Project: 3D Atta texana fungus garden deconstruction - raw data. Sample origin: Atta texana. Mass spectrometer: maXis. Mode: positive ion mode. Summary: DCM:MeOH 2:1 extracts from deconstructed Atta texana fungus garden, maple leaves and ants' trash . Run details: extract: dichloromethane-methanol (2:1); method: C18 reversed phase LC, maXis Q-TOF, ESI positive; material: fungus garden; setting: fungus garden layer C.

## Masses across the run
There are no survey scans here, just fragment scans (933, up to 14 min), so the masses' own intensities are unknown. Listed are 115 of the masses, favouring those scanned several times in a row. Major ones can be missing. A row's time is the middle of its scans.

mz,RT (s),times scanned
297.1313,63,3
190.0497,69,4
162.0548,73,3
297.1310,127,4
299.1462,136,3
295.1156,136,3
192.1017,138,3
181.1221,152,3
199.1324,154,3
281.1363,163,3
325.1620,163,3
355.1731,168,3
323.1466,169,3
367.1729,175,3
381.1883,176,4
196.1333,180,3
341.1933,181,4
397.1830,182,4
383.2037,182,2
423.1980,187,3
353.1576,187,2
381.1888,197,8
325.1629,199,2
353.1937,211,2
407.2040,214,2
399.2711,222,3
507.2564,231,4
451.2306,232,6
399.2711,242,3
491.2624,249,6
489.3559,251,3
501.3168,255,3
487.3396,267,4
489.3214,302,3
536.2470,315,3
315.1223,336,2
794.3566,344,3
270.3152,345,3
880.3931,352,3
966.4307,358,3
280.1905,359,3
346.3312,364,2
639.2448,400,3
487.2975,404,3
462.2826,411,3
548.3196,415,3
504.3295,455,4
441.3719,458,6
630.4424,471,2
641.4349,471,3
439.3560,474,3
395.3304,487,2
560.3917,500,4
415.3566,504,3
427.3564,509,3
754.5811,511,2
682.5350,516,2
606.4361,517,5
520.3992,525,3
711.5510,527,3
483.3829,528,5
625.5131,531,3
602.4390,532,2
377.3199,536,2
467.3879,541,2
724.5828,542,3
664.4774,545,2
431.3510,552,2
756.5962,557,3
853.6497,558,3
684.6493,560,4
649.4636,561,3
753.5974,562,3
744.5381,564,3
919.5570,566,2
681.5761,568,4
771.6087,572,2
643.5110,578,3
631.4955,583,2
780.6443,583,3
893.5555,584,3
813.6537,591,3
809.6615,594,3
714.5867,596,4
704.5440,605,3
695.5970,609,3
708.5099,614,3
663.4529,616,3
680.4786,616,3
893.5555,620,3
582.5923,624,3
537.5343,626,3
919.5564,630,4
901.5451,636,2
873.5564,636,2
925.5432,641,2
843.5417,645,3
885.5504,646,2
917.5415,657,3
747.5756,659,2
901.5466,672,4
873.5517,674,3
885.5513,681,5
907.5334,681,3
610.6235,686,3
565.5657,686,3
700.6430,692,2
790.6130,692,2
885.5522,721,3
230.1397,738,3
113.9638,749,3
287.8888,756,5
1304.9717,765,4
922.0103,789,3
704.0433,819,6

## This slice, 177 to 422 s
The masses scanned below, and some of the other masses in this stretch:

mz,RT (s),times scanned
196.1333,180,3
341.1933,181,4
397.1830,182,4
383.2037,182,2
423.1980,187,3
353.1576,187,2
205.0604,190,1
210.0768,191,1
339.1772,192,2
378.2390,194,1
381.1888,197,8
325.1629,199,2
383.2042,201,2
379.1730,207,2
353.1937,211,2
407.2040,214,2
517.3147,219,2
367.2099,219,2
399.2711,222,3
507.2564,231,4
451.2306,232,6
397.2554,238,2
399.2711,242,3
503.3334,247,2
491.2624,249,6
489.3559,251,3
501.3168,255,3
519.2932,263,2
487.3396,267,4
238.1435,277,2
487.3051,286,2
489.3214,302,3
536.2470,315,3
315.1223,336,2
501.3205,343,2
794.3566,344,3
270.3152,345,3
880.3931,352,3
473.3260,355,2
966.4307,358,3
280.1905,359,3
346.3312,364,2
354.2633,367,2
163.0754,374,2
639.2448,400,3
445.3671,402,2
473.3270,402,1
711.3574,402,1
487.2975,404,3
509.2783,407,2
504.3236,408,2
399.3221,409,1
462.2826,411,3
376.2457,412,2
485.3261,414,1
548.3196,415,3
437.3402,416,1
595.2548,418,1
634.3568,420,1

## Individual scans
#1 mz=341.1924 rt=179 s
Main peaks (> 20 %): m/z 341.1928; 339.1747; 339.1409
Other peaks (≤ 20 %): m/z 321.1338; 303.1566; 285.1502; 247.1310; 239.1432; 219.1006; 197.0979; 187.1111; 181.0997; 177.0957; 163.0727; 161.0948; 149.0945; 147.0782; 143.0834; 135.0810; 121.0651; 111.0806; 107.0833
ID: Low-mass fragments fit 135.0810 C9H11O+, 121.0651 C8H9O+, 111.0806 C7H11O+. No confident formula. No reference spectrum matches.

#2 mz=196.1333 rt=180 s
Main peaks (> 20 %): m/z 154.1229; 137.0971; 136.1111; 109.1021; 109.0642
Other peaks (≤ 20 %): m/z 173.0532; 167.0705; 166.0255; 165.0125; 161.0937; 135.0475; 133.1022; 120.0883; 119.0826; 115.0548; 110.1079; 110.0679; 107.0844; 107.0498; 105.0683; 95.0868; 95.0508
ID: Neutral losses: C2H2O to 154.1229. Low-mass fragments fit 154.1229 C9H16NO+, 136.1111 C9H14N+, 107.0498 C7H7O+. No confident formula. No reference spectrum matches.

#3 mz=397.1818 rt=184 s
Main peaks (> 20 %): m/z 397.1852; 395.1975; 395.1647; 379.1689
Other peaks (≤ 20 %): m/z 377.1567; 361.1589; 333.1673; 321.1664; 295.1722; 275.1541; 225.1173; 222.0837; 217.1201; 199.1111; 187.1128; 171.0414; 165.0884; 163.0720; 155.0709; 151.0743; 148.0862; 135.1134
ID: Neutral losses: CH2O2 + H2O to 333.1673, C6H12O6 to 217.1201. Low-mass fragments fit 155.0709 C8H11O3+, 148.0862 C8H10N3+. No confident formula. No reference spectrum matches.

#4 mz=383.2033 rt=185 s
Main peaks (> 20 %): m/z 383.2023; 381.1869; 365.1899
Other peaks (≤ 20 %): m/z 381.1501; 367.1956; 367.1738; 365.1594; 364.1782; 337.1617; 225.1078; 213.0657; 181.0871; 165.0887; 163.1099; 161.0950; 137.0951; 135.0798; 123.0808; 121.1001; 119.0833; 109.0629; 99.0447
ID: Low-mass fragments fit 123.0808 C8H11O+, 99.0447 C5H7O2+. No confident formula. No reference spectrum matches.

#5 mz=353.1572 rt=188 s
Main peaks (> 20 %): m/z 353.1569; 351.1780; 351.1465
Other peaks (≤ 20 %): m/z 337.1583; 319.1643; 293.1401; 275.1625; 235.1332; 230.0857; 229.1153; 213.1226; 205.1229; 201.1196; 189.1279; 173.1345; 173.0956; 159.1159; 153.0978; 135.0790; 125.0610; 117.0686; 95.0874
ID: Low-mass fragments fit 159.1159 C12H15+. No confident formula. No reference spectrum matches.

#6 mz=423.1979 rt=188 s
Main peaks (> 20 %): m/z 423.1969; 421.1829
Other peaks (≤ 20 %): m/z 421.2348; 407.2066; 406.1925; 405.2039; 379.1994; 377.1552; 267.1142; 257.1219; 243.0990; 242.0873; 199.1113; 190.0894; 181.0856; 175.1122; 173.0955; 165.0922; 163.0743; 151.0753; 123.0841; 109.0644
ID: Ion formula probably C20H32NaO8+.

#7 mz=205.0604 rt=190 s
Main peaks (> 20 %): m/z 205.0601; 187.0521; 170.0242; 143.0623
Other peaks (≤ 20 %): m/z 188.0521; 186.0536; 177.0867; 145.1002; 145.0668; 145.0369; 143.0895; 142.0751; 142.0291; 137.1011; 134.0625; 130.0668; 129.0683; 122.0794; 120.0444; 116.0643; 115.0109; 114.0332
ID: Ion formula probably C10H9N2O3+. A better scan would help confirm this.

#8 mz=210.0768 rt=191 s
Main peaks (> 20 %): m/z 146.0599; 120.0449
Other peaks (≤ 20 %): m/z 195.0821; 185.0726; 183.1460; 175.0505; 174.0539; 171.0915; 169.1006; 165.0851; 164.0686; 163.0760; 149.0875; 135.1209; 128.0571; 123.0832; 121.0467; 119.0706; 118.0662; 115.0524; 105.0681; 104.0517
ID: [M+H]+ of C10H11NO4; best candidate, uncertain: 2-[[(2S)-2-Hydroxy-1-oxopropyl]amino]benzoic acid, CC(O)C(=O)Nc1ccccc1C(=O)O. A better scan would help confirm this. Estimated probability 0.55.
Candidates for C10H11NO4 [M+H]+, with the chance of each: 2-[[(2S)-2-Hydroxy-1-oxopropyl]amino]benzoic acid, CC(O)C(=O)Nc1ccccc1C(=O)O (0.55) | 3-[2-(hydroxyamino)phenyl]-2-methyl-3-oxopropanoic acid, CC(C(=O)O)C(=O)c1ccccc1NO (0.06) | not listed (0.39)
Annotated peaks: 174.0539 = C10H8NO2+ (2 H2O lost) | 146.0599 = C9H8NO+ (CH2O2 + H2O lost) | 120.0449 = C7H6NO+ (C3H6O3 lost)

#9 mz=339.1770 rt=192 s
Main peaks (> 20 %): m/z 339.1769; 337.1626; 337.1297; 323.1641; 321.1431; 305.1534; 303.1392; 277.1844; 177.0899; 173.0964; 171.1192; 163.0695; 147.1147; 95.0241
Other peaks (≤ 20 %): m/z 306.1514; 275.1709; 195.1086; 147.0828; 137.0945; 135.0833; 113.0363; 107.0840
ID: Ion formula probably C16H28NaO6+. A better scan would help confirm this.

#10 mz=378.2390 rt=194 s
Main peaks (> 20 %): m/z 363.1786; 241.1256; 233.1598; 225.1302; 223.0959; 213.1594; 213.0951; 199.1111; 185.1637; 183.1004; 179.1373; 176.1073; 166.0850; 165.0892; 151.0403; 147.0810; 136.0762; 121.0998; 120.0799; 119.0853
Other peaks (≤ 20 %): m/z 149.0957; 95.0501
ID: C20H32N3O4+; most likely C20H31N3O4 as [M+H]+. No structure assigned. A better scan would help confirm this. Estimated probability 0.74.
Candidates for C20H31N3O4 [M+H]+, with the chance of each: Phe-Val-Ile, CCC(C)C(NC(=O)C(NC(=O)C(N)Cc1ccccc1)C(C)C)C(=O)O (0.11) | Leu-Val-Phe, CC(C)CC(N)C(=O)NC(C(=O)NC(Cc1ccccc1)C(=O)O)C(C)C (0.05) | Phe-Ile-Val, CCC(C)C(NC(=O)C(N)Cc1ccccc1)C(=O)NC(C(=O)O)C(C)C (0.04) | Ile-Val-Phe, CCC(C)C(N)C(=O)NC(C(=O)NC(Cc1ccccc1)C(=O)O)C(C)C (0.03) | Val-Ile-Phe, CCC(C)C(NC(=O)C(N)C(C)C)C(=O)NC(Cc1ccccc1)C(=O)O (0.03) | not listed (0.74)
Annotated peaks: 223.0959 = C12H15O4+ (C8H17N3 lost) | 213.1594 = C11H21N2O2+ (C9H11NO2 lost) | 199.1111 = C14H15O+ (C6H17N3O3 lost) | 185.1637 = C10H21N2O+ (C10H11NO3 lost) | 183.1004 = C8H13N3O2+• | 176.1073 = C11H14NO+ | 165.0892 = C8H11N3O+• | 149.0957 = C10H13O+ | 147.0810 = C10H11O+ | 136.0762 = C8H10NO+ | 120.0799 = C8H10N+ | 119.0853 = C9H11+

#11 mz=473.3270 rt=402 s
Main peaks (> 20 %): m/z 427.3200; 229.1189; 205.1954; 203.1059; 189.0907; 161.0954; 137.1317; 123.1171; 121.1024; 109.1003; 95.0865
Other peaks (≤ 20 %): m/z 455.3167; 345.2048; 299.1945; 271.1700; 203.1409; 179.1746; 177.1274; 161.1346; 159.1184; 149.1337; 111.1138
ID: Ion formula C29H45O5+; adduct and structure open. A better scan would help confirm this. Estimated probability 0.91.
Annotated peaks: 455.3167 = C29H43O4+ (H2O lost) | 427.3200 = C28H43O3+ (CH2O2 lost) | 345.2048 = C21H29O4+ (C8H16O lost) | 271.1700 = C18H23O2+ | 205.1954 = C15H25+ | 203.1059 = C13H15O2+ | 189.0907 = C12H13O2+ | 177.1274 = C12H17O+ | 161.0954 = C11H13O+ | 137.1317 = C10H17+ | 123.1171 = C9H15+ | 109.1003 = C8H13+

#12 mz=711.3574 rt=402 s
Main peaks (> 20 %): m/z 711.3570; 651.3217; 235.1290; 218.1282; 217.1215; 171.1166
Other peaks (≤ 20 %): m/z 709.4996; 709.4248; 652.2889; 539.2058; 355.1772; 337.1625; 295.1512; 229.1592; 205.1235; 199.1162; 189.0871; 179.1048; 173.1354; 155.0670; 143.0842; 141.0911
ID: Low-mass fragments fit 171.1166 C13H15+, 141.0911 C8H13O2+. No confident formula. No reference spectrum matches.

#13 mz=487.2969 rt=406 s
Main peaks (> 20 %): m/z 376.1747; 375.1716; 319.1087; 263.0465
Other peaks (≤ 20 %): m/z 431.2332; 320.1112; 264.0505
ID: [M+H]+ of C29H43O4P; best candidate, uncertain: CC(C)(C)c1cc2c(c(C(C)(C)C)c1)OP(=O)(O)Oc1c(cc(C(C)(C)C)cc1C(C)(C)C)C2. Estimated probability 0.52. Class: Organic phosphoric acids and derivatives.
Candidates for C29H43O4P [M+H]+, with the chance of each: CC(C)(C)c1cc2c(c(C(C)(C)C)c1)OP(=O)(O)Oc1c(cc(C(C)(C)C)cc1C(C)(C)C)C2 (0.52) | CC(C)(C)c1ccc2c(C(C)(C)C)c1Cc1c(C(C)(C)C)ccc(c1C(C)(C)C)OP(=O)(O)O2 (0.04) | COP1(=O)Oc2c(cc(C(C)(C)C)cc2C(C)(C)C)-c2cc(C(C)(C)C)cc(C(C)(C)C)c2O1 (0.04) | CC(C)(C)c1cc2c(c(C(C)(C)C)c1)Cc1c(cc(C(C)(C)C)cc1C(C)(C)C)OP(=O)(O)O2 (0.04) | not listed (0.36)
Annotated peaks: 431.2332 = C25H36O4P+ (C4H8 lost) | 375.1716 = C21H28O4P+ (C8H16 lost) | 319.1087 = C17H20O4P+ (C12H24 lost) | 263.0465 = C13H12O4P+

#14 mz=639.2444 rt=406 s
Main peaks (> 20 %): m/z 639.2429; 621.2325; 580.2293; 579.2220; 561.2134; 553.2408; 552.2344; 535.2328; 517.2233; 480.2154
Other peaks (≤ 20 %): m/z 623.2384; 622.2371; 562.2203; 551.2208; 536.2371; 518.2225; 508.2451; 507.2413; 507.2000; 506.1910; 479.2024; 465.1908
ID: C35H35N4O8+; most likely C35H34N4O8 as [M+H]+. No structure assigned. Estimated probability 0.95.
Annotated peaks: 639.2429 = precursor | 621.2325 = C35H33N4O7+ (H2O lost) | 580.2293 = C33H32N4O6+• | 579.2220 = C33H31N4O6+ (C2H4O2 lost) | 561.2134 = C33H29N4O5+ (C2H6O3 lost) | 508.2451 = C31H32N4O3+• | 507.2413 = C31H31N4O3+ (C4H4O5 lost) | 506.1910 = C27H28N3O7+ (C8H7NO lost) | 480.2154 = C31H30NO4+ (C4H5N3O4 lost) | 479.2024 = C26H29N3O6+•

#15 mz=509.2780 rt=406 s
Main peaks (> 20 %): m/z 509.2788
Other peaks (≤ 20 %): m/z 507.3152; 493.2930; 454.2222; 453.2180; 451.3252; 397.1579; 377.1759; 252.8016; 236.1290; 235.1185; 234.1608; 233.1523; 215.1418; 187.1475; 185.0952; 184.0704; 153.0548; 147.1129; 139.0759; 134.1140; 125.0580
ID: Comes out with scan 13, and the two masses fit one molecule, C29H43O4P, as [M+H]+ there and [M+Na]+ here. That would make the ion C29H43NaO4P+.

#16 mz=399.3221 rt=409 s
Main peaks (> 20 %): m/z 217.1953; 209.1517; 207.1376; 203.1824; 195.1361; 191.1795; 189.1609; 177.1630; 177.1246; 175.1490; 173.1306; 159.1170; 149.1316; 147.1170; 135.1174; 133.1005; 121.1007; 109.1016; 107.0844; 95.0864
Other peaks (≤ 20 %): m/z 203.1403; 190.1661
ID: Low-mass fragments fit 159.1170 C12H15+, 149.1316 C11H17+, 147.1170 C11H15+, 135.1174 C10H15+, 133.1005 C10H13+, 121.1007 C9H13+, 109.1016 C8H13+. No confident formula. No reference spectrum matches.

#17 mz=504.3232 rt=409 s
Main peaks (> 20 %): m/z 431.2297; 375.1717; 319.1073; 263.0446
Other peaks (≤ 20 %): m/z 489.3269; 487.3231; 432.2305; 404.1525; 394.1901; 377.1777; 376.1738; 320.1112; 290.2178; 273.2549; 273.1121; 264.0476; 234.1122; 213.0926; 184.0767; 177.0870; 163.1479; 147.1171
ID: Appears at about the same time as scan 13, and together they fit one molecule, C29H43O4P, as [M+H]+ there and [M+NH4]+ here. That would make the ion C29H47NO4P+.

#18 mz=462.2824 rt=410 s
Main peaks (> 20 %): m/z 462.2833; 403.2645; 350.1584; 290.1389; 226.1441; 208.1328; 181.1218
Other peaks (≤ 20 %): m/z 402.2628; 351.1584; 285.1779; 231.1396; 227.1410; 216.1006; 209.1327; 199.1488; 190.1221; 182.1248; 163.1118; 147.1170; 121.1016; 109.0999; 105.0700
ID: Ion formula probably C24H41NNaO6+. Estimated probability 0.60.
Annotated peaks: 462.2833 = precursor | 350.1584 = C16H25NNaO6+ (C8H16 lost) | 227.1410 = C14H20NaO+ | 226.1441 = C12H20NO3+ | 216.1006 = C13H14NO2+ | 209.1327 = C16H17+ | 208.1328 = C12H18NO2+ | 199.1488 = C15H19+ | 190.1221 = C12H16NO+ | 181.1218 = C11H17O2+ | 163.1118 = C11H15O+ | 147.1170 = C11H15+ | 121.1016 = C9H13+ | 105.0700 = C8H9+

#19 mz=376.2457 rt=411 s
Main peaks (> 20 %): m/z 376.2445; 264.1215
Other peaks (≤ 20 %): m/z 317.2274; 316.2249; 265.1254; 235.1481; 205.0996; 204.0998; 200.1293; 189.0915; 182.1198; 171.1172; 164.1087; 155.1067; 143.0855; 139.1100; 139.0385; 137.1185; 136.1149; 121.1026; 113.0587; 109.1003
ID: Ion formula probably C20H35NNaO4+. Estimated probability 0.80.
Annotated peaks: 376.2445 = precursor | 316.2249 = C18H31NNaO2+ (C2H4O2 lost) | 264.1215 = C12H19NNaO4+ (C8H16 lost) | 235.1481 = C18H19+ | 204.0998 = C10H15NNaO2+ (C10H20O2 lost) | 189.0915 = C12H13O2+ | 171.1172 = C13H15+ | 155.1067 = C9H15O2+ | 143.0855 = C11H11+ | 139.1100 = C7H16NaO+ | 139.0385 = C7H7O3+ | 113.0587 = C6H9O2+ | 109.1003 = C8H13+

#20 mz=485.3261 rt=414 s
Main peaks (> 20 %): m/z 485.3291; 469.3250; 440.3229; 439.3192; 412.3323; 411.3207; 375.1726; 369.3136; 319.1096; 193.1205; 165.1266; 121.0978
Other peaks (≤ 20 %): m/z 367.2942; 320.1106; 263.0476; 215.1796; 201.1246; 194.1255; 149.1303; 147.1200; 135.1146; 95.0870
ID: Neutral losses: CH2O2 to 439.3192. No confident formula. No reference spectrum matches.

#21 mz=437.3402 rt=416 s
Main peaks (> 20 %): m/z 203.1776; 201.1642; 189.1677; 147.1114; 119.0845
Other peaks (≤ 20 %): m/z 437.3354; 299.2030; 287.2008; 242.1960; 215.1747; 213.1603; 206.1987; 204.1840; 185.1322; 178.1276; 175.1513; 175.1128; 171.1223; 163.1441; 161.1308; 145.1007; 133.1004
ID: Ion formula C30H45O2+; adduct and structure open.

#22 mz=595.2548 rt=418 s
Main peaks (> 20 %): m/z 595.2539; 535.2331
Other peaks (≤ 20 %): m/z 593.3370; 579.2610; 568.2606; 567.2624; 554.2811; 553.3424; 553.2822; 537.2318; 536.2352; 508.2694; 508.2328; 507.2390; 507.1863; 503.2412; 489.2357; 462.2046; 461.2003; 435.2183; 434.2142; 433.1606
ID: C34H35N4O6+; most likely C34H34N4O6 as [M+H]+. No structure assigned. Estimated probability 0.78.
Annotated peaks: 595.2539 = precursor | 567.2624 = C33H35N4O5+ (CO lost) | 535.2331 = C32H31N4O4+ (C2H4O2 lost) | 507.2390 = C31H31N4O3+ (C3H4O3 lost)

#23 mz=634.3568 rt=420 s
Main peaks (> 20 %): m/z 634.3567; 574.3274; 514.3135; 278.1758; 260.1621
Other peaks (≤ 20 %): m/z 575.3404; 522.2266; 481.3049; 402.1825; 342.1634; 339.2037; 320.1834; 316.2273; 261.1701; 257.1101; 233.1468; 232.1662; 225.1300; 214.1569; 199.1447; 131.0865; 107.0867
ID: Ion formula probably C34H52NO10+. A better scan would help confirm this.

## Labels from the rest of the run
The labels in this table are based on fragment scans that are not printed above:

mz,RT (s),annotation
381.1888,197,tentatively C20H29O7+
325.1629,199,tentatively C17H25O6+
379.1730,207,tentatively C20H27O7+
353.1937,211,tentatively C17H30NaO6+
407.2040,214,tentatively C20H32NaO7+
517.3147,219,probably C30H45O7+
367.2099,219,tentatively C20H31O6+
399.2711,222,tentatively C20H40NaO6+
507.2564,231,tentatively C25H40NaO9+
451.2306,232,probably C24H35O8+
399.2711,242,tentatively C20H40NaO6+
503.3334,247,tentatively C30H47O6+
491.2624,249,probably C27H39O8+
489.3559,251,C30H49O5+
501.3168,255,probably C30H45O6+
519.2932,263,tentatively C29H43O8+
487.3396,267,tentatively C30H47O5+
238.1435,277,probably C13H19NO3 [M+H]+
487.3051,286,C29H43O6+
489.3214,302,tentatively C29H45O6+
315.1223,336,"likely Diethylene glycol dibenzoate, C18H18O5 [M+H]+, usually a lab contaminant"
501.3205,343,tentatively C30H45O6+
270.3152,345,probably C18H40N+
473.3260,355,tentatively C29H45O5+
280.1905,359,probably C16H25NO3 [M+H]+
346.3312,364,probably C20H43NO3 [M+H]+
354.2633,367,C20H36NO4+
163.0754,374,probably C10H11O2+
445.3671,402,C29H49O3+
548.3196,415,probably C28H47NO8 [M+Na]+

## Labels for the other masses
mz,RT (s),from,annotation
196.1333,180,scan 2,unlabelled
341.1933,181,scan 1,unlabelled
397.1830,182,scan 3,unlabelled
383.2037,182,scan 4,unlabelled
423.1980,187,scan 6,tentatively C20H32NaO8+
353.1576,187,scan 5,unlabelled
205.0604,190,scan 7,tentatively C10H9N2O3+
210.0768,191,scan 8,"tentatively 2-[[(2S)-2-Hydroxy-1-oxopropyl]amino]benzoic acid, C10H11NO4 [M+H]+"
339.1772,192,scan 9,tentatively C16H28NaO6+
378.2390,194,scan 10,probably C20H31N3O4 [M+H]+
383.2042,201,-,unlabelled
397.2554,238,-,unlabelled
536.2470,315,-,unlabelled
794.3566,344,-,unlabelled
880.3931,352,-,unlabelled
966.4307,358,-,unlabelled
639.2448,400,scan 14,probably C35H34N4O8 [M+H]+
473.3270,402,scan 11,probably C29H45O5+
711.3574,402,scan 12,unlabelled
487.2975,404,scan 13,"tentatively CC(C)(C)c1cc2c(c(C(C)(C)C)c1)OP(=O)(O)Oc1c(cc(C(C)(C)C)cc1C(C)(C)C)C2, C29H43O4P [M+H]+, usually a lab contaminant"
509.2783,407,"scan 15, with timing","probably [M+Na]+ of the molecule that gives 487.2975 (C29H43O4P), usually a lab contaminant"
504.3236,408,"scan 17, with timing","probably [M+NH4]+ of the molecule that gives 487.2975 (C29H43O4P), usually a lab contaminant"
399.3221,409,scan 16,unlabelled
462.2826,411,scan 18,tentatively C24H41NNaO6+
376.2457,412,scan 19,tentatively C20H35NNaO4+
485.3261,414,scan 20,unlabelled
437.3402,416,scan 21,probably C30H45O2+
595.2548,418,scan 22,probably C34H34N4O6 [M+H]+
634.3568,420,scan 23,tentatively C34H52NO10+

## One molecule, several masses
- At 404 s, 3 masses probably come from one molecule, tentatively CC(C)(C)c1cc2c(c(C(C)(C)C)c1)OP(=O)(O)Oc1c(cc(C(C)(C)C)cc1C(C)(C)C)C2 (C29H43O4P), usually a lab contaminant: 487.2975 [M+H]+, 509.2783 [M+Na]+ and 504.3236 [M+NH4]+.